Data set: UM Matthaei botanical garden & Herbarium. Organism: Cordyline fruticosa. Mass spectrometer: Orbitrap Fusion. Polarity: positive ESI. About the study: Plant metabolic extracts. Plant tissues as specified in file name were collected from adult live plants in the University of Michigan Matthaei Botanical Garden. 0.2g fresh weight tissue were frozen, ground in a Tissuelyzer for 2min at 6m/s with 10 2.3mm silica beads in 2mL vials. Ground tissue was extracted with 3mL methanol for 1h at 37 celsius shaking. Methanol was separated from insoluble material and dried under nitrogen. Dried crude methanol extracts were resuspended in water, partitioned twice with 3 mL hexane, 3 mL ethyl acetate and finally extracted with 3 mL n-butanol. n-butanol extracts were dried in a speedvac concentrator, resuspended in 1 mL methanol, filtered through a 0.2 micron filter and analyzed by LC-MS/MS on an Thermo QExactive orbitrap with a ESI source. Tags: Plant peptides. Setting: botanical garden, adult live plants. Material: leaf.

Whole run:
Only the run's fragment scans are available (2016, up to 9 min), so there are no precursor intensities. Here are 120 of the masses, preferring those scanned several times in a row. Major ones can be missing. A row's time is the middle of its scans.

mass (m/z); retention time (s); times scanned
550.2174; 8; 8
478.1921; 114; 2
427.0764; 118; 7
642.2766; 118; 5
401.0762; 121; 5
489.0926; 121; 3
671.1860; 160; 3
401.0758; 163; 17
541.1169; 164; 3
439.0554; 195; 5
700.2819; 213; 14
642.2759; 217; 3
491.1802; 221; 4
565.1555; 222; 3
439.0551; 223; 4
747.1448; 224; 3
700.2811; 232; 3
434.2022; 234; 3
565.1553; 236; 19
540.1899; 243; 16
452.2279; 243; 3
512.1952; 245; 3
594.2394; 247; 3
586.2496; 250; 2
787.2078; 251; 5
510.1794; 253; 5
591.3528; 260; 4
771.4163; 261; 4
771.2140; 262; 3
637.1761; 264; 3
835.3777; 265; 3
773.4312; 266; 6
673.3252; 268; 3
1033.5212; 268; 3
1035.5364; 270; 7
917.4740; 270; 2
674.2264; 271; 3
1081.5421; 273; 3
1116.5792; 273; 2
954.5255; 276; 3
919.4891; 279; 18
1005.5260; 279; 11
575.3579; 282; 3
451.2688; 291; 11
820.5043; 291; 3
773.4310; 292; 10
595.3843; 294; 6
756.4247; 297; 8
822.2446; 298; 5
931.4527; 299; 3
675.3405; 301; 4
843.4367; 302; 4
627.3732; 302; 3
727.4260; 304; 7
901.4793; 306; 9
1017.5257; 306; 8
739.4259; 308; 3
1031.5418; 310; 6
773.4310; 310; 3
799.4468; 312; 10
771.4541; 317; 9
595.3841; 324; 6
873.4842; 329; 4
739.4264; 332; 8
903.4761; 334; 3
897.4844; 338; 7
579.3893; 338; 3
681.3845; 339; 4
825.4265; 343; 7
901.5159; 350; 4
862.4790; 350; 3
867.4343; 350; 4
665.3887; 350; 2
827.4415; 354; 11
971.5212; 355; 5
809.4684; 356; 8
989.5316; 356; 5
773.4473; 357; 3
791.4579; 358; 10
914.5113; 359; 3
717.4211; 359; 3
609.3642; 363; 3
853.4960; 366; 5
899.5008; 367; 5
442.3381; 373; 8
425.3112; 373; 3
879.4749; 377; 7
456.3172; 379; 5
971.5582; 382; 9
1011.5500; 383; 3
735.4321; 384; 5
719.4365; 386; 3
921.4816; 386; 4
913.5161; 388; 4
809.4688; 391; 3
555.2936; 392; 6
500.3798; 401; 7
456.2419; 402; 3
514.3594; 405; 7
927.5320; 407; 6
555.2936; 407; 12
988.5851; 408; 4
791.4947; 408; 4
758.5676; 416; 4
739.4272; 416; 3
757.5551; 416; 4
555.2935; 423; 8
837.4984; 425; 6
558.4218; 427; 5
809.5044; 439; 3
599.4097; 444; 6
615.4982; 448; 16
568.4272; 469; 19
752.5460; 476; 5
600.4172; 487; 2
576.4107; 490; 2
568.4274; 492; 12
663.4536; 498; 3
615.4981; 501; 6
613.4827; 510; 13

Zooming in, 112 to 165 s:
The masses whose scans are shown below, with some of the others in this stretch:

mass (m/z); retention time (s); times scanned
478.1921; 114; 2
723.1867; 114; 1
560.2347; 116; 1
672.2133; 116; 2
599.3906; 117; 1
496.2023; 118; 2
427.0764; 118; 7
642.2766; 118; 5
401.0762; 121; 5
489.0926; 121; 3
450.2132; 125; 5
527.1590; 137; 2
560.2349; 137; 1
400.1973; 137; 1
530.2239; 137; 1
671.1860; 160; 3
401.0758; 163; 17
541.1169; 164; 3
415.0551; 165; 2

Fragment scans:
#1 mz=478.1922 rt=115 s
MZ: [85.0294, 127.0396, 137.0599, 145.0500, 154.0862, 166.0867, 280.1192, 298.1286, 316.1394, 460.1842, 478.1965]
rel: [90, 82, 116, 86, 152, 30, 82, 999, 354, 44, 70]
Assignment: Composition C20H32NO12+; not identified further. (p = 1.00).
Annotated peaks:
- m/z 85.0294 C4H5O2+
- m/z 137.0599 C8H9O2+
- m/z 145.0500 C6H9O4+
- m/z 154.0862 C8H12NO2+
- m/z 280.1192 C14H18NO5+ loss of C6H14O7
- m/z 298.1286 C14H20NO6+ loss of C6H12O6
- m/z 316.1394 C14H22NO7+ loss of C6H10O5
- m/z 460.1842 C20H30NO11+ loss of H2O
- m/z 478.1965 precursor

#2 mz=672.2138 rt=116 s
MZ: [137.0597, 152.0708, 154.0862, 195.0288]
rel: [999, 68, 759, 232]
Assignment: Tentative composition C29H38NO17+. (p = 0.71).
Annotated peaks:
- m/z 137.0597 C8H9O2+
- m/z 152.0708 C8H10NO2+
- m/z 154.0862 C8H12NO2+
- m/z 195.0288 C9H7O5+

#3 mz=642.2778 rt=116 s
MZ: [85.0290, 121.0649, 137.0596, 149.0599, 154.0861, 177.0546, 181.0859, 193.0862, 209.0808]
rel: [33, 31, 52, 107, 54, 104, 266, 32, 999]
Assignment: C30H44NO14+; most likely C30H40O14 as [M+NH4]+. No structure assigned. (p = 0.97).
Annotated peaks:
- m/z 137.0596 C8H9O2+
- m/z 149.0599 C9H9O2+
- m/z 154.0861 C8H12NO2+
- m/z 177.0546 C10H9O3+
- m/z 181.0859 C10H13O3+
- m/z 209.0808 C11H13O4+

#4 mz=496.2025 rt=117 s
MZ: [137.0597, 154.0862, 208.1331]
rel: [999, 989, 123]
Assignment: Tentative composition C20H34NO13+. (p = 0.83).
Annotated peaks:
- m/z 137.0597 C8H9O2+
- m/z 154.0862 C8H12NO2+
- m/z 208.1331 C12H18NO2+

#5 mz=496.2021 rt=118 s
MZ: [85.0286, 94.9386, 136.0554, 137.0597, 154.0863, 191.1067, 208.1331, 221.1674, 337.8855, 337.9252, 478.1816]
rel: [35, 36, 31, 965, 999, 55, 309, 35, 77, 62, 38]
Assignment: Tentative composition C20H34NO13+. (p = 0.83).
Annotated peaks:
- m/z 137.0597 C8H9O2+
- m/z 154.0863 C8H12NO2+
- m/z 191.1067 C12H15O2+
- m/z 208.1331 C12H18NO2+

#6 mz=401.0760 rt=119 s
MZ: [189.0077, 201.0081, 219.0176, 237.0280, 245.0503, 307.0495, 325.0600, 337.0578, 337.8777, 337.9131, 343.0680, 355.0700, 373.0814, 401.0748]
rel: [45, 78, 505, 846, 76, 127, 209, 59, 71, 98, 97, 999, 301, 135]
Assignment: Reads as metal adduct ion. (p = 0.72)

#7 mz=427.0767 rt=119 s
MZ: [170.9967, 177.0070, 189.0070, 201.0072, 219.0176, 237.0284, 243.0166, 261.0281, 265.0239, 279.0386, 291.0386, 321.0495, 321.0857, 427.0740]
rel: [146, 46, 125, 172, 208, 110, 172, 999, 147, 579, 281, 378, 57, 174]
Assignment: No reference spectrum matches. Formula candidates: C12H19N4O11S+, score 0.10. Losses from the precursor: C6H10O5 to 265.0239.

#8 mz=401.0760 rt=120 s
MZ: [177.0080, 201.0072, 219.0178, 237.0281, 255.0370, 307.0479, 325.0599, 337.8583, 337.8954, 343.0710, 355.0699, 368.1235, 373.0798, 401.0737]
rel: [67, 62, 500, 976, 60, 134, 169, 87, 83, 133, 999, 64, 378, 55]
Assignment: Reads as metal adduct ion. (p = 0.72)

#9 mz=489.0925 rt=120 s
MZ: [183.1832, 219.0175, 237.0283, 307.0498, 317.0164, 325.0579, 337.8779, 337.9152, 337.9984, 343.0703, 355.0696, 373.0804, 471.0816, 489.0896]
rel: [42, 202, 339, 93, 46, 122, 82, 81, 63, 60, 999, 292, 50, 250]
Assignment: Reads as siloxane background ion. (p = 0.95)

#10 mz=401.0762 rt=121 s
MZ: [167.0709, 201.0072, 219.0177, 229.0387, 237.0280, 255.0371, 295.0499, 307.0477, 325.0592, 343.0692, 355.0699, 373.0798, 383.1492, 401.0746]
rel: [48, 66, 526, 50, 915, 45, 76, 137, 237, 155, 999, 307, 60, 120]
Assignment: Reads as metal adduct ion. (p = 0.72)

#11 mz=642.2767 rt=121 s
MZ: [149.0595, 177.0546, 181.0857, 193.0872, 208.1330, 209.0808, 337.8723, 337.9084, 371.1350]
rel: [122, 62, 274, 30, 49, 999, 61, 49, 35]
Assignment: C30H44NO14+; most likely C30H40O14 as [M+NH4]+. No structure assigned. (p = 0.86).
Annotated peaks:
- m/z 149.0595 C9H9O2+
- m/z 177.0546 C10H9O3+
- m/z 181.0857 C10H13O3+
- m/z 208.1330 C12H18NO2+
- m/z 209.0808 C11H13O4+

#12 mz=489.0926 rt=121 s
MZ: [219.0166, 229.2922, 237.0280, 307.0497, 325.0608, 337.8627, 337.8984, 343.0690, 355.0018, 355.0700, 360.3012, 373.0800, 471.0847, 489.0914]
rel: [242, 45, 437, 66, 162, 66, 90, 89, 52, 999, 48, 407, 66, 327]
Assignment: Reads as siloxane background ion. (p = 0.95)

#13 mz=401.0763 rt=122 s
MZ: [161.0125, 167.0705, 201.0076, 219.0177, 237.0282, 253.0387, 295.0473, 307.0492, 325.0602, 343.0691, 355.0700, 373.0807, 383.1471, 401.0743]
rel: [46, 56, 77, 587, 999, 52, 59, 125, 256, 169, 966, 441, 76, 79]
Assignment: Reads as metal adduct ion. (p = 0.72)

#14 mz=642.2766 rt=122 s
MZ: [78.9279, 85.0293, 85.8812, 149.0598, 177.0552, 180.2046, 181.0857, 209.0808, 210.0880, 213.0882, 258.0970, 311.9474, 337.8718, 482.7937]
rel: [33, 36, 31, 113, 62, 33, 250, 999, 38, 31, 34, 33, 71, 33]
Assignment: C30H44NO14+; most likely C30H40O14 as [M+NH4]+. No structure assigned. (p = 0.86).
Annotated peaks:
- m/z 149.0598 C9H9O2+
- m/z 177.0552 C10H9O3+
- m/z 181.0857 C10H13O3+
- m/z 209.0808 C11H13O4+

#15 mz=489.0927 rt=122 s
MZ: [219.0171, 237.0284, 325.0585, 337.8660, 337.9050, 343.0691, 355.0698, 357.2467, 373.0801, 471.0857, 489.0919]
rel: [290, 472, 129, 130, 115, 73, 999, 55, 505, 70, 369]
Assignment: Reads as siloxane background ion. (p = 0.95)

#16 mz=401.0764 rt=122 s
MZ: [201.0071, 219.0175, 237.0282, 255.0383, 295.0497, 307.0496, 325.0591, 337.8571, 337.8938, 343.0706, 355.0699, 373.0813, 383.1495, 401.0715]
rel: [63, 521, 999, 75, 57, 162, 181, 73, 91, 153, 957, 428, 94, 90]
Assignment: Reads as metal adduct ion. (p = 0.72)

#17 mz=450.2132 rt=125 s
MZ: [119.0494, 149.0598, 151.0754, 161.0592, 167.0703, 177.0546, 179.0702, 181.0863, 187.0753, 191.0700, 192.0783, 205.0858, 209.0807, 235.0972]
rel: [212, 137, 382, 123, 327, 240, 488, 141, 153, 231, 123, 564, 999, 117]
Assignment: Composition C23H32NO8+; not identified further. (p = 0.95).
Annotated peaks:
- m/z 119.0494 C8H7O+
- m/z 149.0598 C9H9O2+
- m/z 151.0754 C9H11O2+
- m/z 161.0592 C10H9O2+
- m/z 167.0703 C9H11O3+
- m/z 177.0546 C10H9O3+
- m/z 179.0702 C10H11O3+
- m/z 181.0863 C10H13O3+
- m/z 187.0753 C12H11O2+
- m/z 191.0700 C11H11O3+
- m/z 192.0783 C11H12O3+•
- m/z 205.0858 C12H13O3+
- m/z 209.0807 C11H13O4+
- m/z 235.0972 C13H15O4+

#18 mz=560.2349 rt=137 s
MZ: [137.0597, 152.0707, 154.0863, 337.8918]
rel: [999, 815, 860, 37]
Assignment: C25H38NO13+; most likely C25H37NO13 as [M+H]+. No structure assigned. (p = 0.80). Likely class: Carboxylic acids and derivatives. This scan alone may not settle the call.
Annotated peaks:
- m/z 137.0597 C8H9O2+
- m/z 152.0707 C8H10NO2+
- m/z 154.0863 C8H12NO2+

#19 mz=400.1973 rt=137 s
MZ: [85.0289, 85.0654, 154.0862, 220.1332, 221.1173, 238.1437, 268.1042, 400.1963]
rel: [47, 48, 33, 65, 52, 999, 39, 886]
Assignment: C19H30NO8+; most likely C19H29NO8 as [M+H]+. No structure assigned. (p = 0.85).
Annotated peaks:
- m/z 85.0289 C4H5O2+
- m/z 85.0654 C5H9O+
- m/z 220.1332 C13H18NO2+ loss of C6H12O6
- m/z 221.1173 C13H17O3+ loss of C6H13NO5
- m/z 238.1437 C13H20NO3+ loss of C6H10O5
- m/z 400.1963 precursor

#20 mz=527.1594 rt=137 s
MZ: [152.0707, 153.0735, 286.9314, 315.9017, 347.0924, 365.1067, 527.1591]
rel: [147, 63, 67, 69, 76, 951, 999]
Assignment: [M+Na]+ of C18H32O16; a weak lead is Melezitose, OCC1OC(OC2C(O)C(CO)OC2(CO)OC2OC(CO)C(O)C(O)C2O)C(O)C(O)C1O or something close to it. (p = 0.52).
Annotated peaks:
- m/z 365.1067 C12H22NaO11+ loss of C6H10O5
- m/z 527.1591 precursor

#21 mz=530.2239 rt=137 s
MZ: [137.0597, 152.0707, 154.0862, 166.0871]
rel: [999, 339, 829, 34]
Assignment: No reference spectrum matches. Formula candidates: C24H36NO12+, score 0.79. The first would be C24H32O12 as [M+NH4]+. Under C24H36NO12+: fragments: 154.0862 C8H12NO2+, 152.0707 C8H10NO2+, 137.0597 C8H9O2+.

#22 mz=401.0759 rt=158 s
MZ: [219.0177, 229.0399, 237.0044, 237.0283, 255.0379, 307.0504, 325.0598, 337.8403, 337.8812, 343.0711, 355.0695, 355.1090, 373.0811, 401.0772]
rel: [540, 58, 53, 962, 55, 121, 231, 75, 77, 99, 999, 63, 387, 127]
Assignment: Reads as metal adduct ion. (p = 0.72)

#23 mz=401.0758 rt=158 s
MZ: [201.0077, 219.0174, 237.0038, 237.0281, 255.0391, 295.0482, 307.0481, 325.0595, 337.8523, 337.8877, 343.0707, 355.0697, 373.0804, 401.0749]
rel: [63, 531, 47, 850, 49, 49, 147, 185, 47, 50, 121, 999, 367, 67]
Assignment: Reads as metal adduct ion. (p = 0.72)

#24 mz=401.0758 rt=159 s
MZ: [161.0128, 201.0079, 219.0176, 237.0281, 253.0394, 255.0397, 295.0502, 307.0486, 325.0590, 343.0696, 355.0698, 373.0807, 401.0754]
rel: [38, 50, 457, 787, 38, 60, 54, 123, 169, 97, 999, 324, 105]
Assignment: Reads as metal adduct ion. (p = 0.72)

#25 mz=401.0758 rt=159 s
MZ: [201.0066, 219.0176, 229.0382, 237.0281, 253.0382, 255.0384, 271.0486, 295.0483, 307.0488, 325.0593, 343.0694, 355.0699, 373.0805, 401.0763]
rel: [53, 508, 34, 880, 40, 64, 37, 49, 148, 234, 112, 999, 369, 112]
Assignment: Reads as metal adduct ion. (p = 0.72)

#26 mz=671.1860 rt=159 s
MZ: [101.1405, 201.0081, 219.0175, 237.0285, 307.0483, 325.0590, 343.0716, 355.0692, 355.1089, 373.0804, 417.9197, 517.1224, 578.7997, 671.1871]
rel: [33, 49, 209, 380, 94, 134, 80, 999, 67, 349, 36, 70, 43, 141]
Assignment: Reads as siloxane background ion. (p = 0.95)

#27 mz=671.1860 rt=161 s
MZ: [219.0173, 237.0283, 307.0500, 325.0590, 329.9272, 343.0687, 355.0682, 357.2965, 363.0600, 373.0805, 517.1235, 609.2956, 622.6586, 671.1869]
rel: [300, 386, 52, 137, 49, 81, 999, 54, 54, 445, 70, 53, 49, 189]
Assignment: Reads as siloxane background ion. (p = 0.95)

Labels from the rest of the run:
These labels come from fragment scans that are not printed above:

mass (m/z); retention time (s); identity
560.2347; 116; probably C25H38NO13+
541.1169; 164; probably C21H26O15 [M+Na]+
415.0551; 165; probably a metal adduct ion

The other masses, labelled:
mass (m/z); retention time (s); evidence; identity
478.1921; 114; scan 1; C20H32NO12+
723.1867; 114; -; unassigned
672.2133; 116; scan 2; tentatively C29H38NO17+
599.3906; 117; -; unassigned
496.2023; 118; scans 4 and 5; tentatively C20H34NO13+
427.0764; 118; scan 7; unassigned
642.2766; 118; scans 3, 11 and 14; probably C30H40O14 [M+NH4]+
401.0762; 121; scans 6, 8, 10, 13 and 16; probably a metal adduct ion
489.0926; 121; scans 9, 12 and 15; probably a siloxane background ion
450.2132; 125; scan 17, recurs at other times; C23H32NO8+ (perhaps background, or a peak's tail)
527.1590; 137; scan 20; tentatively Melezitose or an isomer, C18H32O16 [M+Na]+
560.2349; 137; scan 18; probably C25H37NO13 [M+H]+
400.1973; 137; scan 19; probably C19H29NO8 [M+H]+
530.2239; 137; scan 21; unassigned
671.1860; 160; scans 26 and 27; probably a siloxane background ion
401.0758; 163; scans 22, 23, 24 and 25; probably a metal adduct ion